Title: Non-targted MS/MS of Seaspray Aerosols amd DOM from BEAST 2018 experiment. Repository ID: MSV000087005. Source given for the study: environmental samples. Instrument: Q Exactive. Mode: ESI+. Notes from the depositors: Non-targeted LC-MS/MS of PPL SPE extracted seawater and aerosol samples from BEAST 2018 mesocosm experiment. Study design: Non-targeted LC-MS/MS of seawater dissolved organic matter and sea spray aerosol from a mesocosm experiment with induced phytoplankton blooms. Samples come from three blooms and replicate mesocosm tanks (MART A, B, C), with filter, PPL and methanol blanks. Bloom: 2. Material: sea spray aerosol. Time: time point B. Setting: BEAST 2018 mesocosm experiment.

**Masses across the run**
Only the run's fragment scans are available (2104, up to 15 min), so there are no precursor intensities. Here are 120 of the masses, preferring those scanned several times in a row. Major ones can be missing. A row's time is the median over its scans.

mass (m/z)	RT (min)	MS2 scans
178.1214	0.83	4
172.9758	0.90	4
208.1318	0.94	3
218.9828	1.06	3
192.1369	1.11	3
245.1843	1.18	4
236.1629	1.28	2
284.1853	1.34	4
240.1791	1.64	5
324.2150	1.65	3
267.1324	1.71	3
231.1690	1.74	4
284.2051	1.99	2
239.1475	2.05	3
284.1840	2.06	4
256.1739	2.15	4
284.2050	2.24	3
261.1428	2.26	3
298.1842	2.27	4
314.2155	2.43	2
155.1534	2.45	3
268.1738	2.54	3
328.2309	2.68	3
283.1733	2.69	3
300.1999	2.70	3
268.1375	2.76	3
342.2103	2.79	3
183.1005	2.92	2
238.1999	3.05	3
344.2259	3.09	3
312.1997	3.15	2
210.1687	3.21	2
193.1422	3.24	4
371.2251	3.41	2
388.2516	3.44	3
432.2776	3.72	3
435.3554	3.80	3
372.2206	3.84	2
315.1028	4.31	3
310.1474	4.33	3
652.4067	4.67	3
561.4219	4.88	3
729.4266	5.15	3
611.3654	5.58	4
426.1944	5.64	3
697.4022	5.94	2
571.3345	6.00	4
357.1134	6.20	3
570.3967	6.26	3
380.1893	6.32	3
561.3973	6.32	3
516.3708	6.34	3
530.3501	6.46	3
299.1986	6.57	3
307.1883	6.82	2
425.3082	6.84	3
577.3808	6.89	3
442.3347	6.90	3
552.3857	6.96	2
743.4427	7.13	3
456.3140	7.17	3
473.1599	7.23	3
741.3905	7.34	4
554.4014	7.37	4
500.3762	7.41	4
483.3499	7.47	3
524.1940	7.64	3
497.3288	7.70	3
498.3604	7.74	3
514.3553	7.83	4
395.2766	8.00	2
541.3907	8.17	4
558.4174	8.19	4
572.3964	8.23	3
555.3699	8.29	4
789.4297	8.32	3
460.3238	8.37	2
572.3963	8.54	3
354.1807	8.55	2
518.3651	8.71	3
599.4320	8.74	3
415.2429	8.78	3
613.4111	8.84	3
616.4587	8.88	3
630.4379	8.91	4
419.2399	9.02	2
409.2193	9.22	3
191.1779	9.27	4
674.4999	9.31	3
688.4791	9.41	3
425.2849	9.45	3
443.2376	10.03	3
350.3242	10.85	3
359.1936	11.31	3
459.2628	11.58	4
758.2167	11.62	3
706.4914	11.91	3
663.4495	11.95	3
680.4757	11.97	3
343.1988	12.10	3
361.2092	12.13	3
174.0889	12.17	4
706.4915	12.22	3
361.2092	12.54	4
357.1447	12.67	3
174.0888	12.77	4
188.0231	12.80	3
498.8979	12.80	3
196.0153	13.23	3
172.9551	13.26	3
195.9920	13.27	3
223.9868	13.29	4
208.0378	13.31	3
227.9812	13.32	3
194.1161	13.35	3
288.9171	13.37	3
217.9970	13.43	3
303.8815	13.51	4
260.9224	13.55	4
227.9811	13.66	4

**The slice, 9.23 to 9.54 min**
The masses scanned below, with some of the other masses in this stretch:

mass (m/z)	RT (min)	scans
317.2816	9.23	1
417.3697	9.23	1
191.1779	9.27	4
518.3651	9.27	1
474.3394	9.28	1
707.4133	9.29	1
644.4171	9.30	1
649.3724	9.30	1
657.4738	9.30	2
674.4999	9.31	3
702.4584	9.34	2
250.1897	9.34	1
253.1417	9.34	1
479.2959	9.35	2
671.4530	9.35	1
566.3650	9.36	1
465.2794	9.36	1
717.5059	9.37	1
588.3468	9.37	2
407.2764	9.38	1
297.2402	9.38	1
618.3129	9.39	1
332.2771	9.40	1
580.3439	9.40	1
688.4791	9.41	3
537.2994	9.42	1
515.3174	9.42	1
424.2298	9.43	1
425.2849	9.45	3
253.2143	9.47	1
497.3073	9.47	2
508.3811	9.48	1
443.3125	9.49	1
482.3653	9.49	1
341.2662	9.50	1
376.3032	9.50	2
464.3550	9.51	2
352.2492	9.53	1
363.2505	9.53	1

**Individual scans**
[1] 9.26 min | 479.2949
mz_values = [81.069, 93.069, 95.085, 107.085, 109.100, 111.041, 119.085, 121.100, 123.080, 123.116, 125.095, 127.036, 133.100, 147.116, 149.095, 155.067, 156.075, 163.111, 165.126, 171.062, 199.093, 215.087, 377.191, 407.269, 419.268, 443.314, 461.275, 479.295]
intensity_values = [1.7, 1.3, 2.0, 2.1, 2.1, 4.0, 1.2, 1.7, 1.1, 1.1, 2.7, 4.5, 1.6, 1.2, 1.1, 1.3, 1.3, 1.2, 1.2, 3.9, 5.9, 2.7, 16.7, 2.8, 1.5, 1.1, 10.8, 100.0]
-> Ion C25H44NaO7+, likely [M+Na]+ of C25H44O7; structure open. Another ion of the same compound would help confirm this.
Peaks:
  81.069 = C6H9+
  93.069 = C7H9+
  95.085 = C7H11+
  107.085 = C8H11+
  109.100 = C8H13+
  111.041 = C4H8NaO2+
  119.085 = C9H11+
  121.100 = C9H13+
  123.080 = C8H11O+
  123.116 = C9H15+
  125.095 = C8H13O+
  127.036 = C4H8NaO3+
  133.100 = C10H13+
  147.116 = C11H15+
  149.095 = C10H13O+
  155.067 = C6H12NaO3+
  163.111 = C11H15O+
  165.126 = C11H17O+
  171.062 = C6H12NaO4+
  199.093 = C8H16NaO4+
  215.087 = C8H16NaO5+
  377.191 = C19H30NaO6+
  479.295 = C25H44NaO7+ (precursor)

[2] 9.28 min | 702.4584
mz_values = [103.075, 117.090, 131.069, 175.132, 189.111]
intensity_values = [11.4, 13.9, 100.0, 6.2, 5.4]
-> Ion C33H68NO14+, likely [M+NH4]+ of C33H64O14; structure open.
Peaks:
  103.075 = C5H11O2+
  117.090 = C6H13O2+
  131.069 = C6H11O3+
  175.132 = C9H19O3+
  189.111 = C9H17O4+

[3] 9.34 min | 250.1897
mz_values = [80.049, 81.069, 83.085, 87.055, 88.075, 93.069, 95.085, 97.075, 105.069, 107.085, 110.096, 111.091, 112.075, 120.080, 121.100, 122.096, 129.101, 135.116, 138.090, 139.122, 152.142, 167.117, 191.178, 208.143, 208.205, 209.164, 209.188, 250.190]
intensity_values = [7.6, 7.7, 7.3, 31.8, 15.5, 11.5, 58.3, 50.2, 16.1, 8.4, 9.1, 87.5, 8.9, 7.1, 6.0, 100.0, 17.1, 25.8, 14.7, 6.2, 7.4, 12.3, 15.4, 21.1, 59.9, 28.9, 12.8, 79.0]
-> Losses from the precursor: C3H6 to 208.143. By mass alone: 167.117 C9H15N2O+, 152.142 C10H18N+, 139.122 C8H15N2+, 138.090 C8H12NO+, 135.116 C10H15+, 129.101 C6H13N2O+, 122.096 C8H12N+, 121.100 C9H13+, 120.080 C8H10N+, 112.075 C6H10NO+, 111.091 C6H11N2+, 110.096 C7H12N+, 107.085 C8H11+, 105.069 C8H9+, 97.075 C5H9N2+, 95.085 C7H11+, 93.069 C7H9+, 88.075 C4H10NO+, 87.055 C3H7N2O+, 83.085 C6H11+, 81.069 C6H9+, 80.049 C5H6N+.

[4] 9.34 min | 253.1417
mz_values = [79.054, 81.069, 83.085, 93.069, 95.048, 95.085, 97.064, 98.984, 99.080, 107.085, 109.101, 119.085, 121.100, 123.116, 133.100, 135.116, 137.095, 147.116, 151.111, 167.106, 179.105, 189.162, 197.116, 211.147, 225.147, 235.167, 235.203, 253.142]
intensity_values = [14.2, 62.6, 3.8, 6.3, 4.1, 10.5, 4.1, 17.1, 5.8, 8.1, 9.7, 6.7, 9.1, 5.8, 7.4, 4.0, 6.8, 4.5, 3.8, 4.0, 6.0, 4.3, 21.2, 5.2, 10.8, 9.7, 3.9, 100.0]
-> Ion formula C14H21O4+; adduct and structure open.
Peaks:
  79.054 = C6H7+
  81.069 = C6H9+
  83.085 = C6H11+
  93.069 = C7H9+
  95.048 = C6H7O+
  95.085 = C7H11+
  97.064 = C6H9O+
  99.080 = C6H11O+
  107.085 = C8H11+
  109.101 = C8H13+
  119.085 = C9H11+
  121.100 = C9H13+
  123.116 = C9H15+
  133.100 = C10H13+
  135.116 = C10H15+
  137.095 = C9H13O+
  147.116 = C11H15+
  151.111 = C10H15O+
  167.106 = C10H15O2+ (C4H6O2 lost)
  179.105 = C11H15O2+ (C3H6O2 lost)
  197.116 = C11H17O3+ (C3H4O lost)
  225.147 = C13H21O3+ (CO lost)
  253.142 = C14H21O4+ (precursor)

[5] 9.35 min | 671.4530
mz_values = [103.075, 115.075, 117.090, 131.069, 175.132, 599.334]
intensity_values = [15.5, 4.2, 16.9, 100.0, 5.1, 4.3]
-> Ion formula C33H67O13+; adduct and structure open. Another ion of the same compound would help confirm this.
Peaks:
  103.075 = C5H11O2+
  115.075 = C6H11O2+
  117.090 = C6H13O2+
  131.069 = C6H11O3+
  175.132 = C9H19O3+

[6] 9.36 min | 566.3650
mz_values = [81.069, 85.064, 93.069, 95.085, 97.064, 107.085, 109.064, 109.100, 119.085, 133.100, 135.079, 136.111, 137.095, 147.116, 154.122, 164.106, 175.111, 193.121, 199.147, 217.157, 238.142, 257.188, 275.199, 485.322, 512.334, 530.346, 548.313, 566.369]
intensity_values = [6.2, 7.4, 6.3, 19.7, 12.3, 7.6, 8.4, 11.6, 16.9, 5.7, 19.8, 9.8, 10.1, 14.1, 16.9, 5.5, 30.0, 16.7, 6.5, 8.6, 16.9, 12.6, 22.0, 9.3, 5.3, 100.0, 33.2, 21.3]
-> Ion formula C31H52NO8+; adduct and structure open.
Peaks:
  81.069 = C6H9+
  85.064 = C5H9O+
  93.069 = C7H9+
  95.085 = C7H11+
  97.064 = C6H9O+
  107.085 = C8H11+
  109.064 = C7H9O+
  109.100 = C8H13+
  119.085 = C9H11+
  133.100 = C10H13+
  135.079 = C9H11O+
  136.111 = C9H14N+
  137.095 = C9H13O+
  147.116 = C11H15+
  154.122 = C9H16NO+
  164.106 = C10H14NO+
  175.111 = C12H15O+
  193.121 = C12H17O2+
  199.147 = C15H19+
  217.157 = C15H21O+
  238.142 = C13H20NO3+
  257.188 = C18H25O+
  275.199 = C18H27O2+
  485.322 = C30H45O5+
  512.334 = C31H46NO5+ (3 H2O lost)
  566.369 = C31H52NO8+ (precursor)

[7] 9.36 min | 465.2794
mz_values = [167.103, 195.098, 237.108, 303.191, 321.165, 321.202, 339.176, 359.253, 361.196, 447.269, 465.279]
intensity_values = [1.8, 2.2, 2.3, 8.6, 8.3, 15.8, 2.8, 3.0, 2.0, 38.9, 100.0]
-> Ion C24H42NaO7+, likely [M+Na]+ of C24H42O7; structure open.
Peaks:
  167.103 = C8H16NaO2+
  195.098 = C9H16NaO3+
  237.108 = C11H18NaO4+
  303.191 = C17H28NaO3+
  321.165 = C16H26NaO5+
  321.202 = C17H30NaO4+
  339.176 = C16H28NaO6+
  359.253 = C21H36NaO3+
  361.196 = C19H30NaO5+
  447.269 = C24H40NaO6+ (H2O lost)
  465.279 = C24H42NaO7+ (precursor)

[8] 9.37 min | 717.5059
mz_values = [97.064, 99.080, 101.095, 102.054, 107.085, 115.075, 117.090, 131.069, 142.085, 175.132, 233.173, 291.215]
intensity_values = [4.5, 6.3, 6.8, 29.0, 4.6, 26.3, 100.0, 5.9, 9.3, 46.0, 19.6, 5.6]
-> By mass alone: 142.085 C7H12NO2+, 131.069 C6H11O3+, 117.090 C6H13O2+, 115.075 C6H11O2+, 102.054 C4H8NO2+, 101.095 C6H13O+, 99.080 C6H11O+.

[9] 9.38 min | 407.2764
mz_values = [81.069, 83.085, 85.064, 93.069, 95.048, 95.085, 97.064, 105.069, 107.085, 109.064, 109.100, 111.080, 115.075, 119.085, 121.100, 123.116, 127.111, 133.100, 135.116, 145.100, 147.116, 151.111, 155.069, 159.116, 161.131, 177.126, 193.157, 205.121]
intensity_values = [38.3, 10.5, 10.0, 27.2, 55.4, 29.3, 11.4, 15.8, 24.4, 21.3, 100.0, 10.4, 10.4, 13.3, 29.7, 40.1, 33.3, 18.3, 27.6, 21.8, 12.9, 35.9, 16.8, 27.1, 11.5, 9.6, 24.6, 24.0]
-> Ion formula C24H39O5+; adduct and structure open.
Peaks:
  81.069 = C6H9+
  83.085 = C6H11+
  85.064 = C5H9O+
  93.069 = C7H9+
  95.048 = C6H7O+
  95.085 = C7H11+
  97.064 = C6H9O+
  105.069 = C8H9+
  107.085 = C8H11+
  109.064 = C7H9O+
  109.100 = C8H13+
  111.080 = C7H11O+
  115.075 = C6H11O2+
  119.085 = C9H11+
  121.100 = C9H13+
  123.116 = C9H15+
  127.111 = C8H15O+
  133.100 = C10H13+
  135.116 = C10H15+
  145.100 = C11H13+
  147.116 = C11H15+
  151.111 = C10H15O+
  155.069 = C8H11O3+
  159.116 = C12H15+
  161.131 = C12H17+
  177.126 = C12H17O+
  193.157 = C13H21O+
  205.121 = C13H17O2+

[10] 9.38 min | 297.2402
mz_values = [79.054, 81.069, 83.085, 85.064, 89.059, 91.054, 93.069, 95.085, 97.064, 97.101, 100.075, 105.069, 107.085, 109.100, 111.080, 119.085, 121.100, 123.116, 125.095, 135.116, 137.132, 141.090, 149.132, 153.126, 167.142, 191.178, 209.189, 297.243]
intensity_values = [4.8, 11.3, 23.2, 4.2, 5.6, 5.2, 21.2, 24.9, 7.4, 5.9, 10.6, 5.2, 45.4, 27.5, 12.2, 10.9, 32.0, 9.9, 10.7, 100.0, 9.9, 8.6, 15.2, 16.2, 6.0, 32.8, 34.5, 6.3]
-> Ion formula C18H33O3+; adduct and structure open.
Peaks:
  79.054 = C6H7+
  81.069 = C6H9+
  83.085 = C6H11+
  85.064 = C5H9O+
  91.054 = C7H7+
  93.069 = C7H9+
  95.085 = C7H11+
  97.064 = C6H9O+
  97.101 = C7H13+
  105.069 = C8H9+
  107.085 = C8H11+
  109.100 = C8H13+
  111.080 = C7H11O+
  119.085 = C9H11+
  121.100 = C9H13+
  123.116 = C9H15+
  125.095 = C8H13O+
  135.116 = C10H15+
  137.132 = C10H17+
  141.090 = C8H13O2+
  149.132 = C11H17+
  153.126 = C10H17O+
  167.142 = C11H19O+
  191.178 = C14H23+
  209.189 = C14H25O+ (C4H8O2 lost)
  297.243 = C18H33O3+ (precursor)

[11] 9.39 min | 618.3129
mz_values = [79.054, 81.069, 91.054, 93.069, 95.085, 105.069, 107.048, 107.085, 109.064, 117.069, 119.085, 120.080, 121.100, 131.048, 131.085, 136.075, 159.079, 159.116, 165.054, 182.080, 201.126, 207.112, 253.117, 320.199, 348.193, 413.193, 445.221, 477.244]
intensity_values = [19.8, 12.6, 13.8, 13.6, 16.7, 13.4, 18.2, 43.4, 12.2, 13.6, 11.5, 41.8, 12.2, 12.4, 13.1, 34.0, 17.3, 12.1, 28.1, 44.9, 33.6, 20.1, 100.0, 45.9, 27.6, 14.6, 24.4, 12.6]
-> By mass alone: 159.116 C12H15+, 136.075 C8H10NO+, 131.085 C10H11+, 121.100 C9H13+, 120.080 C8H10N+, 119.085 C9H11+, 117.069 C9H9+, 109.064 C7H9O+, 107.085 C8H11+, 107.048 C7H7O+, 105.069 C8H9+, 95.085 C7H11+, 93.069 C7H9+, 91.054 C7H7+, 81.069 C6H9+, 79.054 C6H7+. Possible markers: 136.075 (tyrosine immonium), 120.080 (phenylalanine immonium). Candidate ion formulas, none certain: C35H44N3O7+ 0.32.

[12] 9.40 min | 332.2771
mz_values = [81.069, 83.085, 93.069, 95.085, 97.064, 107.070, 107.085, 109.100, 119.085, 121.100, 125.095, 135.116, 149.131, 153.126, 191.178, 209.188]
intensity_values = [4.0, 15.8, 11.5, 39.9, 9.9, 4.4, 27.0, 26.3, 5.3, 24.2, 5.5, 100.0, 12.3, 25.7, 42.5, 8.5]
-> Ion C18H38NO4+, likely [M+NH4]+ of C18H34O4; structure open.
Peaks:
  81.069 = C6H9+
  83.085 = C6H11+
  93.069 = C7H9+
  95.085 = C7H11+
  97.064 = C6H9O+
  107.070 = C4H11O3+
  107.085 = C8H11+
  109.100 = C8H13+
  119.085 = C9H11+
  121.100 = C9H13+
  125.095 = C8H13O+
  135.116 = C10H15+
  149.131 = C11H17+
  153.126 = C10H17O+
Ranked candidates for C18H34O4 [M+NH4]+:
  CC(C)CC(C)(C#CC(C)(CC(C)C)OCCO)OCCO (0.29)
  none of these (0.71)

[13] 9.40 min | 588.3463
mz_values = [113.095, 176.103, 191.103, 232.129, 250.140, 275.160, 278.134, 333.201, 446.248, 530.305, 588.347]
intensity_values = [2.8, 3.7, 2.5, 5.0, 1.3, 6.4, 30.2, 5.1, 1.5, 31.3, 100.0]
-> Ion C31H51NNaO8+, likely [M+Na]+ of C31H51NO8; structure open.
Peaks:
  113.095 = C7H13O+
  176.103 = C9H15NNaO+
  191.103 = C10H16NaO2+
  232.129 = C12H19NNaO2+
  250.140 = C12H21NNaO3+
  275.160 = C15H24NaO3+
  278.134 = C13H21NNaO4+
  333.201 = C18H30NaO4+
  446.248 = C23H37NNaO6+
  530.305 = C28H45NNaO7+ (C3H6O lost)
  588.347 = C31H51NNaO8+ (precursor)
Ranked candidates for C31H51NO8 [M+Na]+:
  CCNC(=O)OC1C=CC(C)C(C(C)=CC=CC(C)CC2OC2C(C)C(O)CC)OC(=O)CC(O)CCC1(C)O (0.07)
  CCC(O)C(C)C1OC1CC(C)C=CC=C(C)C1OC(=O)CC(O)CCC(C)(O)C(OC(=O)N(C)C)C=CC1C (0.06)
  CCC(O)C(C)C1OC1CC(C)(O)C=CC=C(C)C1C(C)C=CC(OC(C)=O)C(C)(O)CCC(O)CC(=O)N1C (0.04)
  none of these (0.83)

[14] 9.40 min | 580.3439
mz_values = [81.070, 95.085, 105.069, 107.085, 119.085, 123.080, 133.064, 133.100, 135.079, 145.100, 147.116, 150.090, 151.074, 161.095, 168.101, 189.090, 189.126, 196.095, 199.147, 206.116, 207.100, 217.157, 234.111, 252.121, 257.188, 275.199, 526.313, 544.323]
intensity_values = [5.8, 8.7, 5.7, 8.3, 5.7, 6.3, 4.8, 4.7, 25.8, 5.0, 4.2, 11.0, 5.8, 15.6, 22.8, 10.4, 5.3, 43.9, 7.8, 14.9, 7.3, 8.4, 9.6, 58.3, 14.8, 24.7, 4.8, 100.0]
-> Ion formula C31H50NO9+; adduct and structure open.
Peaks:
  81.070 = C6H9+
  95.085 = C7H11+
  105.069 = C8H9+
  107.085 = C8H11+
  119.085 = C9H11+
  123.080 = C8H11O+
  133.064 = C9H9O+
  133.100 = C10H13+
  135.079 = C9H11O+
  145.100 = C11H13+
  147.116 = C11H15+
  150.090 = C9H12NO+
  151.074 = C9H11O2+
  161.095 = C11H13O+
  168.101 = C9H14NO2+
  189.090 = C12H13O2+
  189.126 = C13H17O+
  196.095 = C10H14NO3+
  199.147 = C15H19+
  206.116 = C12H16NO2+
  207.100 = C12H15O3+
  217.157 = C15H21O+
  234.111 = C13H16NO3+
  252.121 = C13H18NO4+
  257.188 = C18H25O+
  275.199 = C18H27O2+
  526.313 = C31H44NO6+ (3 H2O lost)
  544.323 = C31H46NO7+ (2 H2O lost)

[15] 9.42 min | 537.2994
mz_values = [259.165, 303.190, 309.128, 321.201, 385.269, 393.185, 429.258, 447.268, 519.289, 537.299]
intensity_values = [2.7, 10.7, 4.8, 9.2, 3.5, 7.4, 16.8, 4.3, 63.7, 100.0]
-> Ion C27H46NaO9+, likely [M+Na]+ of C27H46O9; structure open.
Peaks:
  259.165 = C15H24NaO2+
  303.190 = C17H28NaO3+
  309.128 = C14H22NaO6+
  321.201 = C17H30NaO4+
  385.269 = C23H38NaO3+
  393.185 = C19H30NaO7+
  429.258 = C24H38NaO5+
  447.268 = C24H40NaO6+ (C3H6O3 lost)
  519.289 = C27H44NaO8+ (H2O lost)
  537.299 = C27H46NaO9+ (precursor)

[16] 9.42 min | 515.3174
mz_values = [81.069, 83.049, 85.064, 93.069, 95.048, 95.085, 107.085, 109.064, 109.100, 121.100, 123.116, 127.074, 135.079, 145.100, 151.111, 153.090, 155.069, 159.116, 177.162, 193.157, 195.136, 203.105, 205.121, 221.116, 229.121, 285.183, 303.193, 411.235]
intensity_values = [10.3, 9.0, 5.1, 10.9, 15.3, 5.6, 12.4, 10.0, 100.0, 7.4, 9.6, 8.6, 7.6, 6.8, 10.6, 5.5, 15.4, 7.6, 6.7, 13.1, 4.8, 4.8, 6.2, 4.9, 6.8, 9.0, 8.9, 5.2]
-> Elutes with scan 15, and the two masses fit one molecule, C27H46O9, as [M+Na]+ there and [M+H]+ here. The ion is then C27H47O9+.
Peaks:
  81.069 = C6H9+
  83.049 = C5H7O+
  85.064 = C5H9O+
  93.069 = C7H9+
  95.048 = C6H7O+
  95.085 = C7H11+
  107.085 = C8H11+
  109.064 = C7H9O+
  109.100 = C8H13+
  121.100 = C9H13+
  123.116 = C9H15+
  127.074 = C7H11O2+
  135.079 = C9H11O+
  145.100 = C11H13+
  151.111 = C10H15O+
  153.090 = C9H13O2+
  155.069 = C8H11O3+
  159.116 = C12H15+
  177.162 = C13H21+
  193.157 = C13H21O+
  195.136 = C12H19O2+
  203.105 = C13H15O2+
  205.121 = C13H17O2+
  221.116 = C13H17O3+
  229.121 = C15H17O2+
  411.235 = C22H35O7+

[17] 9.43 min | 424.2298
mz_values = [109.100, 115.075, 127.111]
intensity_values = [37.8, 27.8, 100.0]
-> Best ion formula, uncertain: C22H34NO7+.
Peaks:
  109.100 = C8H13+
  115.075 = C6H11O2+
  127.111 = C8H15O+

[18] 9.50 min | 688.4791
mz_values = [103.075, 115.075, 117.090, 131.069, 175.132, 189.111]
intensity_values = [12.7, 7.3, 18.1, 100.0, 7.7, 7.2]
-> Ion C33H70NO13+, likely [M+NH4]+ of C33H66O13; structure open.
Peaks:
  103.075 = C5H11O2+
  115.075 = C6H11O2+
  117.090 = C6H13O2+
  131.069 = C6H11O3+
  175.132 = C9H19O3+
  189.111 = C9H17O4+
Ranked candidates for C33H66O13 [M+NH4]+:
  CC(O)COC(C)COC(C)COC(C)COC(C)COC(C)COC(C)COC(C)COC(C)COC(C)COC(C)C(=O)O (in silico) (0.12)
  CC(O)COC(C)COC(C)COC(C)COC(C)COC(C)COC(C)COC(C)COC(C)COC(C)COCCC(=O)O (0.06)
  none of these (0.82)

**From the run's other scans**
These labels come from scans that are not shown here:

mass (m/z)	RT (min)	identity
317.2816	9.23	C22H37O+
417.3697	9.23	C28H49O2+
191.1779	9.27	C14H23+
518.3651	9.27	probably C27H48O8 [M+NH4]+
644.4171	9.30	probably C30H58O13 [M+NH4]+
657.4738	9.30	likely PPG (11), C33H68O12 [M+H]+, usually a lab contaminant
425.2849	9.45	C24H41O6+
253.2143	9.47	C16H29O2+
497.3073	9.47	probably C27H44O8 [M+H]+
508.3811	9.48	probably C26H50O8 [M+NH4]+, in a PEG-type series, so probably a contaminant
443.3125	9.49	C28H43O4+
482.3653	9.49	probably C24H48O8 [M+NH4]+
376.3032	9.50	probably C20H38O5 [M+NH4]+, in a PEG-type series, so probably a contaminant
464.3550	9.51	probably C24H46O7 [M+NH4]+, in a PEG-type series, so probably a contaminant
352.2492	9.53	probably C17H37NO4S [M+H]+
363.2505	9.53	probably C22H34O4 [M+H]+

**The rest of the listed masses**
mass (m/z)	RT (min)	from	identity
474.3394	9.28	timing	probably [M+NH4]+ of the molecule that gives 479.2959 (C25H44O7)
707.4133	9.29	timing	probably [M+Na]+ of the molecule that gives 702.4584 (C33H64O14)
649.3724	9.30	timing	probably [M+Na]+ of the molecule that gives 644.4171 (C30H58O13)
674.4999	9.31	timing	probably [M+NH4]+ of the molecule that gives 657.4738 (likely PPG (11)), usually a lab contaminant
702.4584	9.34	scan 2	probably C33H64O14 [M+NH4]+
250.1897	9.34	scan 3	unknown
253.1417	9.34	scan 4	C14H21O4+
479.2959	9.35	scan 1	probably C25H44O7 [M+Na]+
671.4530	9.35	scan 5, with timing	probably [M+H]+ of the molecule that gives 688.4791 (C33H66O13)
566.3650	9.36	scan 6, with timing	probably [M+H]+ of the molecule that gives 588.3468 (C31H51NO8)
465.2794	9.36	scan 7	probably C24H42O7 [M+Na]+
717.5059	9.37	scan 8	unknown
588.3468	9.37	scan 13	probably C31H51NO8 [M+Na]+
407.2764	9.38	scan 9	C24H39O5+
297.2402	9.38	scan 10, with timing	probably [M+H-H2O]+ of the molecule that gives 332.2771 (C18H34O4), in a PEG-type series, so probably a contaminant
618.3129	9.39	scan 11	unknown
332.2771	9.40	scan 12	probably C18H34O4 [M+NH4]+, in a PEG-type series, so probably a contaminant
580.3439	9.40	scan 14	C31H50NO9+
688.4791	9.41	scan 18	probably C33H66O13 [M+NH4]+
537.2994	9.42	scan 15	probably C27H46O9 [M+Na]+
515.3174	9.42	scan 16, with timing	probably [M+H]+ of the molecule that gives 537.2994 (C27H46O9)
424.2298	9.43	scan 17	tentatively C22H34NO7+
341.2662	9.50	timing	probably [M+H-H2O]+ of the molecule that gives 376.3032 (C20H38O5), in a PEG-type series, so probably a contaminant

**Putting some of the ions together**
- At 9.30 min, 2 masses probably come from one molecule, C30H58O13: 644.4171 [M+NH4]+ and 649.3724 [M+Na]+.
- At 9.30 min, 2 masses probably come from one molecule, likely PPG (11) (C33H68O12), usually a lab contaminant: 657.4738 [M+H]+ and 674.4999 [M+NH4]+.
- At 9.34 min, 2 masses probably come from one molecule, C33H64O14: 702.4584 [M+NH4]+ and 707.4133 [M+Na]+.
- At 9.35 min, 2 masses probably come from one molecule, C25H44O7: 479.2959 [M+Na]+ and 474.3394 [M+NH4]+.
- At 9.37 min, 2 masses probably come from one molecule, C31H51NO8: 588.3468 [M+Na]+ and 566.3650 [M+H]+.
- At 9.40 min, 2 masses probably come from one molecule, C18H34O4, in a PEG-type series, so probably a contaminant: 332.2771 [M+NH4]+ and 297.2402 [M+H-H2O]+.
- At 9.41 min, 2 masses probably come from one molecule, C33H66O13: 688.4791 [M+NH4]+ and 671.4530 [M+H]+.
- At 9.42 min, 2 masses probably come from one molecule, C27H46O9: 537.2994 [M+Na]+ and 515.3174 [M+H]+.
- At 9.50 min, 2 masses probably come from one molecule, C20H38O5, in a PEG-type series, so probably a contaminant: 376.3032 [M+NH4]+ and 341.2662 [M+H-H2O]+.